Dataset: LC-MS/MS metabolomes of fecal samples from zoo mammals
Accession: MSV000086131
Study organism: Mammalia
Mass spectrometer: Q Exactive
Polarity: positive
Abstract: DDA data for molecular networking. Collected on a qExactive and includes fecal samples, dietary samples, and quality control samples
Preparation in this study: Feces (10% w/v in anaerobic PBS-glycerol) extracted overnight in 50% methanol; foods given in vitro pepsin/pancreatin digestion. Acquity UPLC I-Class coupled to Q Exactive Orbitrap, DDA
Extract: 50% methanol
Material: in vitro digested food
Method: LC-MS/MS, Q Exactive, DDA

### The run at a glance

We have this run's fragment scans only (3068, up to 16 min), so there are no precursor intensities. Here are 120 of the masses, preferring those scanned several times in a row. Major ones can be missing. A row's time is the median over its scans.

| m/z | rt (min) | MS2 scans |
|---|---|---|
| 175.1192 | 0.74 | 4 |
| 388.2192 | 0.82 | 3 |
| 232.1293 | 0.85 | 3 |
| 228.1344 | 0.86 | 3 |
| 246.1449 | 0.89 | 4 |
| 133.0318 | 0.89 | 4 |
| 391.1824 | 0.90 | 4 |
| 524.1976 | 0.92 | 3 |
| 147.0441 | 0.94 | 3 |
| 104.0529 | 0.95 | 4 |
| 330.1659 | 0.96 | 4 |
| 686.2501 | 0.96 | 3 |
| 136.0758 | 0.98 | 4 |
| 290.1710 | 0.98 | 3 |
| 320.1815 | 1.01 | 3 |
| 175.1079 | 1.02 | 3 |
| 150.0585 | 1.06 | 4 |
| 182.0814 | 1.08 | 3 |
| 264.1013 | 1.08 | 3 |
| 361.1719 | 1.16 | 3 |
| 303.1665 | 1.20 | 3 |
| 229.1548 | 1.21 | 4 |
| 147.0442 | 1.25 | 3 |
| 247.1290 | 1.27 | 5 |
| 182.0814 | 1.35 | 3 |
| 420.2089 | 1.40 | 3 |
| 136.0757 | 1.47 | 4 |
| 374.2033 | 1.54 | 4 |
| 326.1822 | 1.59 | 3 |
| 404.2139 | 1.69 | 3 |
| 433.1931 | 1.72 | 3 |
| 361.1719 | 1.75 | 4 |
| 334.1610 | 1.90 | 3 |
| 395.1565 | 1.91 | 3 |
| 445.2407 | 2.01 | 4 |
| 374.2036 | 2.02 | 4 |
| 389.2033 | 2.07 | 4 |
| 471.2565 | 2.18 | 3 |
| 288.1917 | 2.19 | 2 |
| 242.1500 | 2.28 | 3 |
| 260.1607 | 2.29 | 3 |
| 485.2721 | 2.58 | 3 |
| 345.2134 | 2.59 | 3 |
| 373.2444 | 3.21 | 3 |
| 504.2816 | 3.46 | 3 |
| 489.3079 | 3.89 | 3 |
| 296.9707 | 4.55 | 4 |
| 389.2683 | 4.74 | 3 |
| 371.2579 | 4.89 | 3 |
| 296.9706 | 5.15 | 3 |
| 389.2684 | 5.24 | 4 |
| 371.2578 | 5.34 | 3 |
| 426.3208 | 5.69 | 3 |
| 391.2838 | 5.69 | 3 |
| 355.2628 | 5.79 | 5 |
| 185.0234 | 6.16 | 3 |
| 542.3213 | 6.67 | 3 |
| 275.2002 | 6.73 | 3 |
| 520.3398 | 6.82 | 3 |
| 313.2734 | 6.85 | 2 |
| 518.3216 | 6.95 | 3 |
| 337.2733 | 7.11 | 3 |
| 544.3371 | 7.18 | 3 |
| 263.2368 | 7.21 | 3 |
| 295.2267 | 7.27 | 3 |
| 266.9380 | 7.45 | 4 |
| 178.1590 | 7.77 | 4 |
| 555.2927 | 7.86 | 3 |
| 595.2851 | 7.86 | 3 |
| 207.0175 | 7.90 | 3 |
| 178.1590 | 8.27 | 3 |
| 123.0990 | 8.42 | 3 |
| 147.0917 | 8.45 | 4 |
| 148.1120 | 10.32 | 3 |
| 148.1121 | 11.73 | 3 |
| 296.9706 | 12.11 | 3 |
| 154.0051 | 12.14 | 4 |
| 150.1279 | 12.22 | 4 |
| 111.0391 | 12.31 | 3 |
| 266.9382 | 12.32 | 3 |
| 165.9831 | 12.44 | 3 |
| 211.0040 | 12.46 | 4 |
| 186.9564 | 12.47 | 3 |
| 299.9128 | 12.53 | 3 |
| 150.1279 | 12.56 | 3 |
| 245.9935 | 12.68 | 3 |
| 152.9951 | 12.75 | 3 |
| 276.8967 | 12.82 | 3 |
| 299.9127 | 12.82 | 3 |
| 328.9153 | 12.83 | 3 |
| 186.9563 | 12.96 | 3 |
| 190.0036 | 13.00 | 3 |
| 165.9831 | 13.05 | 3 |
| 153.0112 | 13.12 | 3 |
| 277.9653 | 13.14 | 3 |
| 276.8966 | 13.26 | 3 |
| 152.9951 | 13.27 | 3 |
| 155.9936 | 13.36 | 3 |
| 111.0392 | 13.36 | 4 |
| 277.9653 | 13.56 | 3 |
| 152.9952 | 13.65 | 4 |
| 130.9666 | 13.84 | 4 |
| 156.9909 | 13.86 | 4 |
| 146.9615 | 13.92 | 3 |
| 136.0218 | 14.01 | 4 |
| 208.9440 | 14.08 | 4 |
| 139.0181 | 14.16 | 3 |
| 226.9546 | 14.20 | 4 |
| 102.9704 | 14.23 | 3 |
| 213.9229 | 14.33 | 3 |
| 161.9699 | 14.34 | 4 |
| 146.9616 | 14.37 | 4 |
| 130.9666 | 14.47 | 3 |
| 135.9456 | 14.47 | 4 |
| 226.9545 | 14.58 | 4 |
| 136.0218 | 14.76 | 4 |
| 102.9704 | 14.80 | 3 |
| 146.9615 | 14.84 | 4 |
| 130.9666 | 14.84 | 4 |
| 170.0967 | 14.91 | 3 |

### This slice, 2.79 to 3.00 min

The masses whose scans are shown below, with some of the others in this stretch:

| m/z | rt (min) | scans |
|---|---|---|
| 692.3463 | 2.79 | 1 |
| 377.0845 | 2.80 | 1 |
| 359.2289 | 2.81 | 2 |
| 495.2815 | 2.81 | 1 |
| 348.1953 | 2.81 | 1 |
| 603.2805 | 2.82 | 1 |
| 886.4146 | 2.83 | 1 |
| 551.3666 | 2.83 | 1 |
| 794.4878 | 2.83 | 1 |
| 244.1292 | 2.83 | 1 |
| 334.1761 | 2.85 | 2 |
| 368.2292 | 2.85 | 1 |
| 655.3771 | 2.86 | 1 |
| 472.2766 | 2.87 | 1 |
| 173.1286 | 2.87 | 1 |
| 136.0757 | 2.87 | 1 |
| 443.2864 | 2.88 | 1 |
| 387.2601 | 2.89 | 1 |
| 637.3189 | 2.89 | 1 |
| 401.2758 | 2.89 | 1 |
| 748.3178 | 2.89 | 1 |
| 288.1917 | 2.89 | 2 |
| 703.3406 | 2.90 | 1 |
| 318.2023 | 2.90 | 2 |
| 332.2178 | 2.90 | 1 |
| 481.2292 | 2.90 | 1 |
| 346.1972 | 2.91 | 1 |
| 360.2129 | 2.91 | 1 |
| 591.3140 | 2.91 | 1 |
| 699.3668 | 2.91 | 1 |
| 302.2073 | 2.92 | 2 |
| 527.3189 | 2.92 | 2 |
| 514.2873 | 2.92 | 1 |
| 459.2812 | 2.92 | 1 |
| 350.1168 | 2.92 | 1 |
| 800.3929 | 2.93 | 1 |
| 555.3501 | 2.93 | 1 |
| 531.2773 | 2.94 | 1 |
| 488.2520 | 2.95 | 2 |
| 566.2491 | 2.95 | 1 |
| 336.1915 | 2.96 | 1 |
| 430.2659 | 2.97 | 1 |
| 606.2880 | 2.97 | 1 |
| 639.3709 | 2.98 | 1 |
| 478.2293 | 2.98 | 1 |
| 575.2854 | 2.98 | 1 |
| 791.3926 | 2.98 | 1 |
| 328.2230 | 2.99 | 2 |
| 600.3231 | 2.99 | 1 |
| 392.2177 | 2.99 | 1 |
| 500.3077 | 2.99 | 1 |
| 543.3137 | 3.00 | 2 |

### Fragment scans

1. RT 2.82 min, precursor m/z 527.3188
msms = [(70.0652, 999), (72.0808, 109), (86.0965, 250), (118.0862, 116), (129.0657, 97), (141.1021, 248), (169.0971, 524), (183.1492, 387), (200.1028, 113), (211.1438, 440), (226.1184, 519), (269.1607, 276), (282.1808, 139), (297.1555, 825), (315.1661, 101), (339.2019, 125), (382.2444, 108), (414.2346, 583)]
Likely formula C24H42N6O7 ([M+H]+, ion C24H43N6O7+). Confidence 0.95. Class: Polypeptides.
Peak assignments: 414.2346 C18H32N5O6+ loss of C6H11NO | 382.2444 C18H32N5O4+ loss of C6H11NO3 | 339.2019 C16H27N4O4+ loss of C8H16N2O3 | 315.1661 C13H23N4O5+ | 297.1555 C13H21N4O4+ | 282.1808 C14H24N3O3+ | 269.1607 C12H21N4O3+ | 226.1184 C10H16N3O3+ | 211.1438 C11H19N2O2+ | 200.1028 C8H14N3O3+ | 183.1492 C10H19N2O+ | 169.0971 C8H13N2O2+ | 141.1021 C7H13N2O+ | 129.0657 C5H9N2O2+ | 118.0862 C5H12NO2+ | 86.0965 C5H12N+ | 72.0808 C4H10N+ | 70.0652 C4H8N+

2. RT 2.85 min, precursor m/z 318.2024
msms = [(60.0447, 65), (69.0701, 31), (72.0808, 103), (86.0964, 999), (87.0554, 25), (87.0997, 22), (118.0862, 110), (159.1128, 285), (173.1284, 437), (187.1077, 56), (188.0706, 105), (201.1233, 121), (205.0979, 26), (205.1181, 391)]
Likely formula C14H27N3O5 ([M+H]+, ion C14H28N3O5+). Confidence 0.97. Class: Polypeptides.
Peak assignments: 205.1181 C8H17N2O4+ loss of C6H11NO | 201.1233 C9H17N2O3+ loss of C5H11NO2 | 187.1077 C8H15N2O3+ loss of C6H13NO2 | 173.1284 C8H17N2O2+ loss of C6H11NO3 | 159.1128 C7H15N2O2+ loss of C7H13NO3 | 118.0862 C5H12NO2+ | 86.0964 C5H12N+ | 72.0808 C4H10N+ | 60.0447 C2H6NO+

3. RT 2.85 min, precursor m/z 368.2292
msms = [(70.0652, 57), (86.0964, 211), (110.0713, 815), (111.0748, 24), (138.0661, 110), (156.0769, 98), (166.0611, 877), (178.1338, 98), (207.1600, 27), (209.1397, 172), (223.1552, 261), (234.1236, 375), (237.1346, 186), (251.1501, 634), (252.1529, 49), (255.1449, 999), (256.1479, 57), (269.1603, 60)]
Tentatively CCC(C)C(N)C(=O)NC(Cc1cnc[nH]1)C(=O)NC(C(=O)O)C(C)C or a related isomer (C17H29N5O4, [M+H]+). Confidence 0.51. Class: Polypeptides.
Peak assignments: 269.1603 C12H21N4O3+ loss of C5H9NO | 255.1449 C11H19N4O3+ loss of C6H11NO | 251.1501 C12H19N4O2+ loss of C5H11NO2 | 237.1346 C11H17N4O2+ loss of C6H13NO2 | 234.1236 C12H16N3O2+ loss of C5H14N2O2 | 223.1552 C11H19N4O+ loss of C6H11NO3 | 209.1397 C10H17N4O+ loss of C7H13NO3 | 178.1338 C10H16N3+ loss of C7H14N2O4 | 166.0611 C7H8N3O2+ | 156.0769 C6H10N3O2+ | 138.0661 C6H8N3O+ | 110.0713 C5H8N3+ | 86.0964 C5H12N+ | 70.0652 C4H8N+

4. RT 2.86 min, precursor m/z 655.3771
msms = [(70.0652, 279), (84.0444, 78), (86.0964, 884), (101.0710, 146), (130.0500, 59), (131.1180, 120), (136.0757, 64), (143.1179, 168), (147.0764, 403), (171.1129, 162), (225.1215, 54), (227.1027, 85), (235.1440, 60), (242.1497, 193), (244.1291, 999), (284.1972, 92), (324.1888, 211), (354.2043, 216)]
Likely formula C29H50N8O9 ([M+H]+, ion C29H51N8O9+). Confidence 0.99. Class: Polypeptides.
Peak assignments: 354.2043 C18H24N7O+ | 284.1972 C14H26N3O3+ | 244.1291 C10H18N3O4+ | 242.1497 C11H20N3O3+ | 235.1440 C13H19N2O2+ | 227.1027 C10H15N2O4+ | 171.1129 C8H15N2O2+ | 147.0764 C5H11N2O3+ | 143.1179 C7H15N2O+ | 136.0757 C8H10NO+ | 131.1180 C6H15N2O+ | 130.0500 C5H8NO3+ | 101.0710 C4H9N2O+ | 86.0964 C5H12N+ | 84.0444 C4H6NO+ | 70.0652 C4H8N+

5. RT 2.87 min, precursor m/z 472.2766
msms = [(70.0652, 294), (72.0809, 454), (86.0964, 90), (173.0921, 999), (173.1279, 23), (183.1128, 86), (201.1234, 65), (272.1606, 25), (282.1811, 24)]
Composition C21H38N5O7+; not identified further. Confidence 0.99. Class: Polypeptides.
Peak assignments: 201.1234 C9H17N2O3+ | 183.1128 C9H15N2O2+ | 173.0921 C7H13N2O3+ | 86.0964 C5H12N+ | 72.0809 C4H10N+ | 70.0652 C4H8N+

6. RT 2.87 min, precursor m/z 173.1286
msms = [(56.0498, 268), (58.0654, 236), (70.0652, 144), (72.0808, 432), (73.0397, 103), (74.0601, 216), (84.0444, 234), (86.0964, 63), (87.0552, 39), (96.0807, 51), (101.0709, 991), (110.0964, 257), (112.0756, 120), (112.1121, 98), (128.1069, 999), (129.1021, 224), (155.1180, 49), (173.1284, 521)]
Composition C8H17N2O2+; not identified further. Confidence 0.99.
Peak assignments: 173.1284 precursor | 155.1180 C8H15N2O+ loss of H2O | 129.1021 C6H13N2O+ loss of C2H4O | 128.1069 C7H14NO+ loss of CH3NO | 112.1121 C7H14N+ loss of CH3NO2 | 112.0756 C6H10NO+ loss of C2H7NO | 110.0964 C7H12N+ loss of CH5NO2 | 101.0709 C4H9N2O+ loss of C4H8O | 96.0807 C6H10N+ loss of C2H7NO2 | 86.0964 C5H12N+ loss of C3H5NO2 | 84.0444 C4H6NO+ loss of C4H11NO | 74.0601 C3H8NO+ loss of C5H9NO | 73.0397 C2H5N2O+ loss of C6H12O | 72.0808 C4H10N+ loss of C4H7NO2 | 70.0652 C4H8N+ loss of C4H9NO2 | 58.0654 C3H8N+ loss of C5H9NO2 | 56.0498 C3H6N+ loss of C5H11NO2

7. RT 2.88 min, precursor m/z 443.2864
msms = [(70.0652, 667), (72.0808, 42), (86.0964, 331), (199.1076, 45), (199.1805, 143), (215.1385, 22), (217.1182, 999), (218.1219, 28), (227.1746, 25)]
Likely formula C21H38N4O6 ([M+H]+, ion C21H39N4O6+). Confidence 1.00. Class: Polypeptides.
Peak assignments: 217.1182 C9H17N2O4+ | 199.1805 C11H23N2O+ | 199.1076 C9H15N2O3+ | 86.0964 C5H12N+ | 72.0808 C4H10N+ | 70.0652 C4H8N+
Candidates for C21H38N4O6 [M+H]+, with the chance of each: CCC(C)C(N)C(=O)NC(C(=O)N1CCCC1C(=O)NC(C(=O)O)C(C)O)C(C)CC (in silico) 5% | CCC(C)C(NC(=O)C(N)CC(C)C)C(=O)N1CCCC1C(=O)NC(C(=O)O)C(C)O (in silico) 4% | CCC(C)C(N)C(=O)NC(CC(C)C)C(=O)N1CCCC1C(=O)NC(C(=O)O)C(C)O (in silico) 3% | other 88%

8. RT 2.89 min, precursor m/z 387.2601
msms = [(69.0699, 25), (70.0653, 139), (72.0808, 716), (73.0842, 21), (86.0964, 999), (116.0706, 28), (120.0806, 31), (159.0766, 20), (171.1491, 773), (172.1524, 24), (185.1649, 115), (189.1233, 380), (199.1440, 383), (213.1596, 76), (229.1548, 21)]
Likely formula C18H34N4O5 ([M+H]+, ion C18H35N4O5+). Confidence 0.98. Class: Polypeptides.
Peak assignments: 213.1596 C11H21N2O2+ loss of C7H14N2O3 | 199.1440 C10H19N2O2+ loss of C8H16N2O3 | 189.1233 C8H17N2O3+ loss of C10H18N2O2 | 185.1649 C10H21N2O+ | 171.1491 C9H19N2O+ | 86.0964 C5H12N+ | 72.0808 C4H10N+ | 70.0653 C4H8N+

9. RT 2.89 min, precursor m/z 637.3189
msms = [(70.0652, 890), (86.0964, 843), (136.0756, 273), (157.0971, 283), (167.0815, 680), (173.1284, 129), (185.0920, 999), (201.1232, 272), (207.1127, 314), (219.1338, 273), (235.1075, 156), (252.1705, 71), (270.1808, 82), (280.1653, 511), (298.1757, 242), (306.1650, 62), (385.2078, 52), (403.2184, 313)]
Likely formula C29H44N6O10 ([M+H]+, ion C29H45N6O10+). Confidence 0.99. Class: Polypeptides.
Peak assignments: 403.2184 C17H31N4O7+ | 306.1650 C12H24N3O6+ | 298.1757 C14H24N3O4+ | 280.1653 C14H22N3O3+ | 270.1808 C13H24N3O3+ | 252.1705 C13H22N3O2+ | 235.1075 C12H15N2O3+ | 219.1338 C9H19N2O4+ | 207.1127 C11H15N2O2+ | 201.1232 C9H17N2O3+ | 185.0920 C8H13N2O3+ | 173.1284 C8H17N2O2+ | 167.0815 C8H11N2O2+ | 157.0971 C7H13N2O2+ | 136.0756 C8H10NO+ | 86.0964 C5H12N+ | 70.0652 C4H8N+

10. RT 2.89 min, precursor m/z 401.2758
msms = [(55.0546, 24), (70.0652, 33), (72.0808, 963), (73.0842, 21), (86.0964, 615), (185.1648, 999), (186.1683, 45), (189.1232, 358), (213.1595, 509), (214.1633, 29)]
Likely formula C19H36N4O5 ([M+H]+, ion C19H37N4O5+). Confidence 0.99. Class: Polypeptides.
Peak assignments: 213.1595 C11H21N2O2+ loss of C8H16N2O3 | 189.1232 C8H17N2O3+ | 185.1648 C10H21N2O+ | 86.0964 C5H12N+ | 72.0808 C4H10N+

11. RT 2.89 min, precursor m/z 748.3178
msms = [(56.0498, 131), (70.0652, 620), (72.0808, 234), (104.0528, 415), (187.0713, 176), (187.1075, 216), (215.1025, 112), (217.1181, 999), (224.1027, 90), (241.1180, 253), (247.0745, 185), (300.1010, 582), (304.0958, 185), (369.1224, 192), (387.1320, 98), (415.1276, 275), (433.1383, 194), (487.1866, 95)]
Likely formula C30H49N7O13S ([M+H]+, ion C30H50N7O13S+). Confidence 0.92. Class: Polypeptides.
Peak assignments: 241.1180 C11H17N2O4+ | 224.1027 C10H14N3O3+ | 217.1181 C9H17N2O4+ | 215.1025 C9H15N2O4+ | 187.1075 C8H15N2O3+ | 187.0713 C7H11N2O4+ | 104.0528 C4H10NS+ | 72.0808 C4H10N+ | 70.0652 C4H8N+ | 56.0498 C3H6N+

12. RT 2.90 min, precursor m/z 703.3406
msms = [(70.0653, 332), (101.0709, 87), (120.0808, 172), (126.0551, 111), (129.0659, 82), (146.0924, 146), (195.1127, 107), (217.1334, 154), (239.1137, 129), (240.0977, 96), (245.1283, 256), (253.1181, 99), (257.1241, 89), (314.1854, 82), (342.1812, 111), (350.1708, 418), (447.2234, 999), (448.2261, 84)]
Likely formula C32H46N8O10 ([M+H]+, ion C32H47N8O10+). Confidence 0.99. Class: Polypeptides.
Peak assignments: 350.1708 C17H24N3O5+ | 342.1812 C19H24N3O3+ | 314.1854 C18H24N3O2+ | 257.1241 C10H17N4O4+ | 253.1181 C12H17N2O4+ | 245.1283 C14H17N2O2+ | 240.0977 C10H14N3O4+ | 239.1137 C10H15N4O3+ | 217.1334 C13H17N2O+ | 195.1127 C10H15N2O2+ | 146.0924 C5H12N3O2+ | 129.0659 C5H9N2O2+ | 126.0551 C6H8NO2+ | 120.0808 C8H10N+ | 101.0709 C4H9N2O+ | 70.0653 C4H8N+
Candidates for C32H46N8O10 [M+H]+, with the chance of each: NC(=O)CCC(N)C(=O)NC(CCC(N)=O)C(=O)N1CCCC1C(=O)N1CCCC1C(=O)NC(Cc1ccccc1)C(=O)NC(CO)C(=O)O (in silico) 21% | other 79%

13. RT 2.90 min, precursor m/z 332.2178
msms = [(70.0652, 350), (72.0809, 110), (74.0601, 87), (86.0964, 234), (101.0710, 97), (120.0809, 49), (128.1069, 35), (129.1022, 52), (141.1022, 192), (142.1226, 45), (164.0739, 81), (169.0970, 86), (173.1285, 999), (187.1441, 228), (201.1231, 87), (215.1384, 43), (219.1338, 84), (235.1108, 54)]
Likely formula C15H29N3O5 ([M+H]+, ion C15H30N3O5+). Confidence 0.97.
Peak assignments: 219.1338 C9H19N2O4+ loss of C6H11NO | 215.1384 C10H19N2O3+ loss of C5H11NO2 | 201.1231 C9H17N2O3+ loss of C6H13NO2 | 187.1441 C9H19N2O2+ loss of C6H11NO3 | 173.1285 C8H17N2O2+ loss of C7H13NO3 | 169.0970 C8H13N2O2+ loss of C7H17NO3 | 142.1226 C8H16NO+ loss of C7H14N2O4 | 141.1022 C7H13N2O+ loss of C8H17NO4 | 129.1022 C6H13N2O+ | 120.0809 C8H10N+ | 101.0710 C4H9N2O+ | 86.0964 C5H12N+ | 74.0601 C3H8NO+ | 72.0809 C4H10N+ | 70.0652 C4H8N+
Candidates for C15H29N3O5 [M+H]+, with the chance of each: Thr-Val-Leu, CC(C)CC(NC(=O)C(NC(=O)C(N)C(C)O)C(C)C)C(=O)O 20% | Thr-Val-Ile, CCC(C)C(NC(=O)C(NC(=O)C(N)C(C)O)C(C)C)C(=O)O 14% | other 66%

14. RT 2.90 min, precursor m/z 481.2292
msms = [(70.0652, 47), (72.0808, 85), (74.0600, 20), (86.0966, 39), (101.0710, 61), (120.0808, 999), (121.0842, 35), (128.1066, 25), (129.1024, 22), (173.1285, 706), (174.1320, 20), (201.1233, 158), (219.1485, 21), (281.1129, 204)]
Likely formula C22H32N4O8 ([M+H]+, ion C22H33N4O8+). Confidence 0.98. Class: Polypeptides.
Peak assignments: 281.1129 C13H17N2O5+ | 201.1233 C9H17N2O3+ | 173.1285 C8H17N2O2+ | 120.0808 C8H10N+ | 101.0710 C4H9N2O+ | 72.0808 C4H10N+ | 70.0652 C4H8N+
Candidates for C22H32N4O8 [M+H]+, with the chance of each: CC(C)CC(NC(=O)C(N)CO)C(=O)NC(Cc1ccccc1)C(=O)NC(CC(=O)O)C(=O)O (in silico) 15% | CCC(C)C(NC(=O)C(N)CO)C(=O)NC(Cc1ccccc1)C(=O)NC(CC(=O)O)C(=O)O (in silico) 6% | other 79%

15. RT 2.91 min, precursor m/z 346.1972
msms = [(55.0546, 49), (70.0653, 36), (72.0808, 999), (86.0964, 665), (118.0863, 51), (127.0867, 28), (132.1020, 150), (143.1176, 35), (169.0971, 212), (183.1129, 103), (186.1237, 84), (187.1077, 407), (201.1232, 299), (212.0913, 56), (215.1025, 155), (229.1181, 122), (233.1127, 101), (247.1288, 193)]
Likely formula C15H27N3O6 ([M+H]+, ion C15H28N3O6+). Confidence 0.99. Class: Polypeptides.
Peak assignments: 247.1288 C10H19N2O5+ loss of C5H9NO | 233.1127 C9H17N2O5+ loss of C6H11NO | 229.1181 C10H17N2O4+ loss of C5H11NO2 | 215.1025 C9H15N2O4+ loss of C6H13NO2 | 212.0913 C10H14NO4+ loss of C5H14N2O2 | 201.1232 C9H17N2O3+ loss of C6H11NO3 | 187.1077 C8H15N2O3+ loss of C7H13NO3 | 186.1237 C8H16N3O2+ loss of C7H12O4 | 183.1129 C9H15N2O2+ loss of C6H13NO4 | 169.0971 C8H13N2O2+ loss of C7H15NO4 | 132.1020 C6H14NO2+ | 118.0863 C5H12NO2+ | 86.0964 C5H12N+ | 72.0808 C4H10N+ | 55.0546 C4H7+
Candidates for C15H27N3O6 [M+H]+, with the chance of each: Val-Asp-Ile, CCC(C)C(NC(=O)C(CC(=O)O)NC(=O)C(N)C(C)C)C(=O)O 9% | Val-Asp-Leu, CC(C)CC(NC(=O)C(CC(=O)O)NC(=O)C(N)C(C)C)C(=O)O 7% | other 84%

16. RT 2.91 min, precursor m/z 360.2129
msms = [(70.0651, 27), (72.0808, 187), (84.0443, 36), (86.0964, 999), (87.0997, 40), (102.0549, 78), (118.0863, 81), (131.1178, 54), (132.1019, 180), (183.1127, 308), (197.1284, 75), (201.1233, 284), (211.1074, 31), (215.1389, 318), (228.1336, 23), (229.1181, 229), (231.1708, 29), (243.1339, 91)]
Likely formula C16H29N3O6 ([M+H]+, ion C16H30N3O6+). Confidence 0.98.
Peak assignments: 243.1339 C11H19N2O4+ loss of C5H11NO2 | 229.1181 C10H17N2O4+ loss of C6H13NO2 | 215.1389 C10H19N2O3+ loss of C6H11NO3 | 201.1233 C9H17N2O3+ loss of C7H13NO3 | 197.1284 C10H17N2O2+ loss of C6H13NO4 | 183.1127 C9H15N2O2+ loss of C7H15NO4 | 132.1019 C6H14NO2+ | 131.1178 C6H15N2O+ | 118.0863 C5H12NO2+ | 102.0549 C4H8NO2+ | 86.0964 C5H12N+ | 72.0808 C4H10N+
Candidates for C16H29N3O6 [M+H]+, with the chance of each: Ile-Glu-Val, CCC(C)C(N)C(=O)NC(CCC(=O)O)C(=O)NC(C(=O)O)C(C)C 43% | Leu-Glu-Val, CC(C)CC(N)C(=O)NC(CCC(=O)O)C(=O)NC(C(=O)O)C(C)C 9% | other 48%

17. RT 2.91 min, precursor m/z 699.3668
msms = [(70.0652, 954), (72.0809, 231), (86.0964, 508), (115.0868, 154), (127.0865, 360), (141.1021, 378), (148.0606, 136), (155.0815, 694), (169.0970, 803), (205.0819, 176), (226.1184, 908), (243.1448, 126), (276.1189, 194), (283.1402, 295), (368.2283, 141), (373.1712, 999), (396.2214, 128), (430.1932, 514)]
Ion formula probably C30H51N8O11+. Another ion of the same compound would help confirm this. Confidence 0.60.
Peak assignments: 430.1932 C17H28N5O8+ | 283.1402 C12H19N4O4+ | 276.1189 C10H18N3O6+ | 243.1448 C10H19N4O3+ | 226.1184 C10H16N3O3+ | 205.0819 C7H13N2O5+ | 169.0970 C8H13N2O2+ | 155.0815 C7H11N2O2+ | 148.0606 C5H10NO4+ | 141.1021 C7H13N2O+ | 127.0865 C6H11N2O+ | 115.0868 C5H11N2O+ | 86.0964 C5H12N+ | 72.0809 C4H10N+ | 70.0652 C4H8N+

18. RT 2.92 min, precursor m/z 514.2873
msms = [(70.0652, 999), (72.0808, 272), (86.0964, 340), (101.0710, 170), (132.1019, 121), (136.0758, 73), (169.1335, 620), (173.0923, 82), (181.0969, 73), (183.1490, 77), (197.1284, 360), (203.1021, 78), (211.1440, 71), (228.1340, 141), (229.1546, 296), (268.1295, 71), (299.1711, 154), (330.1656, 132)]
Likely formula C23H39N5O8 ([M+H]+, ion C23H40N5O8+). Confidence 0.75.
Peak assignments: 330.1656 C14H24N3O6+ loss of C9H16N2O2 | 299.1711 C13H23N4O4+ | 268.1295 C12H18N3O4+ | 229.1546 C11H21N2O3+ | 228.1340 C10H18N3O3+ | 211.1440 C11H19N2O2+ | 203.1021 C8H15N2O4+ | 197.1284 C10H17N2O2+ | 183.1490 C10H19N2O+ | 181.0969 C9H13N2O2+ | 173.0923 C7H13N2O3+ | 169.1335 C9H17N2O+ | 136.0758 C8H10NO+ | 132.1019 C6H14NO2+ | 101.0710 C4H9N2O+ | 86.0964 C5H12N+ | 72.0808 C4H10N+ | 70.0652 C4H8N+

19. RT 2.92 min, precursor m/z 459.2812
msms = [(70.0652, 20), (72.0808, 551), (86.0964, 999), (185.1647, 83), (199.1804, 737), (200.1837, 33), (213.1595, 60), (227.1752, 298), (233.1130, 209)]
Composition C21H39N4O7+; not identified further. Confidence 0.93.
Peak assignments: 233.1130 C9H17N2O5+ | 227.1752 C12H23N2O2+ | 213.1595 C11H21N2O2+ | 199.1804 C11H23N2O+ | 185.1647 C10H21N2O+ | 86.0964 C5H12N+ | 72.0808 C4H10N+

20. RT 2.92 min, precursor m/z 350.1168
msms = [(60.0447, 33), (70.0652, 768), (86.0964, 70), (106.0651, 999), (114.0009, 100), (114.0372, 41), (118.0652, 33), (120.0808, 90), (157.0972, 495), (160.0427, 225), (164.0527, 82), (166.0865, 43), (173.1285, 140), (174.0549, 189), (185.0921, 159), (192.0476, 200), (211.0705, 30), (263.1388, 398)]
Level 3: C16H19N3O4S | [M+H]+ | Ampicillin or isomer | CC1(C)SC2C(NC(=O)C(N)c3ccccc3)C(=O)N2C1C(=O)O. (Organoheterocyclic compounds > Lactams).
Peak assignments: 211.0705 C9H11N2O4+ loss of C7H9NS | 192.0476 C10H10NOS+ loss of C6H10N2O3 | 174.0549 C10H8NO2+ loss of C6H12N2O2S | 164.0527 C9H10NS+ loss of C7H10N2O4 | 160.0427 C6H10NO2S+ loss of C10H10N2O2 | 118.0652 C8H8N+ | 114.0372 C5H8NS+ | 114.0009 C4H4NOS+ | 106.0651 C7H8N+ | 70.0652 C4H8N+

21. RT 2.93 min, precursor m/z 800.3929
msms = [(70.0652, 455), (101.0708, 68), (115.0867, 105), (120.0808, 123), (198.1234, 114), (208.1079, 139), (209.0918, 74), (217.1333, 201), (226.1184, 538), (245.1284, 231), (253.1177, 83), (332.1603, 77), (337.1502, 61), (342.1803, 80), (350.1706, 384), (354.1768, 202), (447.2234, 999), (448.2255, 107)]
Likely formula C37H53N9O11 ([M+H]+, ion C37H54N9O11+). Confidence 0.97. Class: Polypeptides.
Peak assignments: 350.1706 C17H24N3O5+ | 342.1803 C19H24N3O3+ | 332.1603 C17H22N3O4+ | 253.1177 C12H17N2O4+ | 245.1284 C14H17N2O2+ | 226.1184 C10H16N3O3+ | 217.1333 C13H17N2O+ | 209.0918 C10H13N2O3+ | 208.1079 C10H14N3O2+ | 198.1234 C9H16N3O2+ | 120.0808 C8H10N+ | 115.0867 C5H11N2O+ | 101.0708 C4H9N2O+ | 70.0652 C4H8N+
Candidates for C37H53N9O11 [M+H]+, with the chance of each: NC(=O)CCC(NC(=O)C1CCCN1)C(=O)NC(CCC(N)=O)C(=O)N1CCCC1C(=O)N1CCCC1C(=O)NC(Cc1ccccc1)C(=O)NC(CO)C(=O)O 43% | other 57%

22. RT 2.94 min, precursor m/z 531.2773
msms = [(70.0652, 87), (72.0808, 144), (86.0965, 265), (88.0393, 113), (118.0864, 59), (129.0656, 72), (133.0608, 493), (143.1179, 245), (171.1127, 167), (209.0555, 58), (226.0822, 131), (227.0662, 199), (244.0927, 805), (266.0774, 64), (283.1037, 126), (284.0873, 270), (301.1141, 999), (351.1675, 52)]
Likely formula C22H38N6O9 ([M+H]+, ion C22H39N6O9+). Confidence 0.99. Class: Carboxylic acids and derivatives.
Peak assignments: 301.1141 C11H17N4O6+ | 284.0873 C11H14N3O6+ | 283.1037 C11H15N4O5+ | 266.0774 C11H12N3O5+ | 244.0927 C9H14N3O5+ | 227.0662 C9H11N2O5+ | 226.0822 C9H12N3O4+ | 209.0555 C9H9N2O4+ | 171.1127 C8H15N2O2+ | 143.1179 C7H15N2O+ | 133.0608 C4H9N2O3+ | 129.0656 C5H9N2O2+ | 118.0864 C5H12NO2+ | 88.0393 C3H6NO2+ | 86.0965 C5H12N+ | 72.0808 C4H10N+ | 70.0652 C4H8N+

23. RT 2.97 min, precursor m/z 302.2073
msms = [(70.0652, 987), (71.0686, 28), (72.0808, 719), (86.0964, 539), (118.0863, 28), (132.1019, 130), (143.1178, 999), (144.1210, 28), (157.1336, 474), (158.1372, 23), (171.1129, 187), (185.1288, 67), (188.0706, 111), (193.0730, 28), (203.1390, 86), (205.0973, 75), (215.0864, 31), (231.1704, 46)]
Likely formula C14H27N3O4 ([M+H]+, ion C14H28N3O4+). Confidence 0.96.
Peak assignments: 231.1704 C11H23N2O3+ loss of C3H5NO | 203.1390 C9H19N2O3+ loss of C5H9NO | 185.1288 C9H17N2O2+ loss of C5H11NO2 | 171.1129 C8H15N2O2+ loss of C6H13NO2 | 157.1336 C8H17N2O+ loss of C6H11NO3 | 143.1178 C7H15N2O+ loss of C7H13NO3 | 132.1019 C6H14NO2+ loss of C8H14N2O2 | 86.0964 C5H12N+ | 72.0808 C4H10N+ | 70.0652 C4H8N+
Candidates for C14H27N3O4 [M+H]+, with the chance of each: Ala-Val-Ile, CCC(C)C(NC(=O)C(NC(=O)C(C)N)C(C)C)C(=O)O 17% | Ala-Val-Leu, CC(C)CC(NC(=O)C(NC(=O)C(C)N)C(C)C)C(=O)O 12% | other 71%

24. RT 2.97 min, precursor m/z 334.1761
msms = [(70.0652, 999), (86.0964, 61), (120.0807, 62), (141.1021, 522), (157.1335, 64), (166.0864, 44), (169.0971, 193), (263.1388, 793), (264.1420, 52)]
[M+H]+ of C17H23N3O4; probably Ala-Pro-Phe, CC(N)C(=O)N1CCCC1C(=O)NC(Cc1ccccc1)C(=O)O or a near isomer. Confidence 0.74. Class: Polypeptides.
Peak assignments: 263.1388 C14H19N2O3+ loss of C3H5NO | 169.0971 C8H13N2O2+ loss of C9H11NO2 | 166.0864 C9H12NO2+ loss of C8H12N2O2 | 157.1335 C8H17N2O+ loss of C9H7NO3 | 141.1021 C7H13N2O+ loss of C10H11NO3 | 120.0807 C8H10N+ | 86.0964 C5H12N+ | 70.0652 C4H8N+

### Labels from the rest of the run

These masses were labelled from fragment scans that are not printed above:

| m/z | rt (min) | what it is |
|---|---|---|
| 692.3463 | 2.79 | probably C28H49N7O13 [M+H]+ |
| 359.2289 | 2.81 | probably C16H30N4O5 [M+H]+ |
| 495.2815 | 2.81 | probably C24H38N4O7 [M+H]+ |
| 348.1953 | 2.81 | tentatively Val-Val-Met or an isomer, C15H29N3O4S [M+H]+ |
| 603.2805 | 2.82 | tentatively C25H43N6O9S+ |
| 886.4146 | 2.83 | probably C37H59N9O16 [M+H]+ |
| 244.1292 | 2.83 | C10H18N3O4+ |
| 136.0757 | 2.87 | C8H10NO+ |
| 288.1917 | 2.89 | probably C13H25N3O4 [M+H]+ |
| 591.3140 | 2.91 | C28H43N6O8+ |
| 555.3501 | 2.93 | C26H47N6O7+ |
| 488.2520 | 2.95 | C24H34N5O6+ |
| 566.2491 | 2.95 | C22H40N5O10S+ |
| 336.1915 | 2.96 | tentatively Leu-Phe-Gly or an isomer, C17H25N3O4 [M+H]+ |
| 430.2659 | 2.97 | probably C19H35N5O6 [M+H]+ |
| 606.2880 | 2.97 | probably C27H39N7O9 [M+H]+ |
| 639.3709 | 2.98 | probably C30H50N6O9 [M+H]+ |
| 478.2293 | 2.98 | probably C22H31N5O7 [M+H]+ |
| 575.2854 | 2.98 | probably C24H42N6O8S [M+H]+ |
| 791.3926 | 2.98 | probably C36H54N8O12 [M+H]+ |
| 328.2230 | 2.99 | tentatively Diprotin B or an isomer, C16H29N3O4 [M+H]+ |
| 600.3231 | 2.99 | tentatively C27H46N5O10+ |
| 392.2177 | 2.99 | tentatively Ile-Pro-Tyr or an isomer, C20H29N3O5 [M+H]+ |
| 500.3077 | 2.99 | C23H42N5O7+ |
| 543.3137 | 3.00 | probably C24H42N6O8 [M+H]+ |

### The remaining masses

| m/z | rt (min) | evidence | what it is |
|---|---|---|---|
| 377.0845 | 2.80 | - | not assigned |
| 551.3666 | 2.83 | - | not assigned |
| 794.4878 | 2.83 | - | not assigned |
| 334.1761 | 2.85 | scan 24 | likely Ala-Pro-Phe or an isomer, C17H23N3O4 [M+H]+ |
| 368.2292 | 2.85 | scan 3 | tentatively CCC(C)C(N)C(=O)NC(Cc1cnc[nH]1)C(=O)NC(C(=O)O)C(C)C or an isomer, C17H29N5O4 [M+H]+ |
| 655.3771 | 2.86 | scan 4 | probably C29H50N8O9 [M+H]+ |
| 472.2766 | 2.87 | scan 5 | C21H38N5O7+ |
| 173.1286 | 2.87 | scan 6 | C8H17N2O2+ |
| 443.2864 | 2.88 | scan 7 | probably C21H38N4O6 [M+H]+ |
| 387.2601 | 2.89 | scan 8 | probably C18H34N4O5 [M+H]+ |
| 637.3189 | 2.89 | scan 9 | probably C29H44N6O10 [M+H]+ |
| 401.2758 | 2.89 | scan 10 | probably C19H36N4O5 [M+H]+ |
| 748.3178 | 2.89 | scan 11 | probably C30H49N7O13S [M+H]+ |
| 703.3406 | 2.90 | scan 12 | probably C32H46N8O10 [M+H]+ |
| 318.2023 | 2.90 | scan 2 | probably C14H27N3O5 [M+H]+ |
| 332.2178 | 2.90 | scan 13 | probably C15H29N3O5 [M+H]+ |
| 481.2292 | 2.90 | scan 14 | probably C22H32N4O8 [M+H]+ |
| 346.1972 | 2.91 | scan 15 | probably C15H27N3O6 [M+H]+ |
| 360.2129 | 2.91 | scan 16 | probably C16H29N3O6 [M+H]+ |
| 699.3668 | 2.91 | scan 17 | tentatively C30H51N8O11+ |
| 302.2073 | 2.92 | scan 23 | probably C14H27N3O4 [M+H]+ |
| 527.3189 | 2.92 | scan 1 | probably C24H42N6O7 [M+H]+ |
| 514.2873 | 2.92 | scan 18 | probably C23H39N5O8 [M+H]+ |
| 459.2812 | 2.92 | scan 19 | C21H39N4O7+ |
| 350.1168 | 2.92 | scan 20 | tentatively Ampicillin or an isomer, C16H19N3O4S [M+H]+ |
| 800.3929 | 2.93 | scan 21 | probably C37H53N9O11 [M+H]+ |
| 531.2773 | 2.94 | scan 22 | probably C22H38N6O9 [M+H]+ |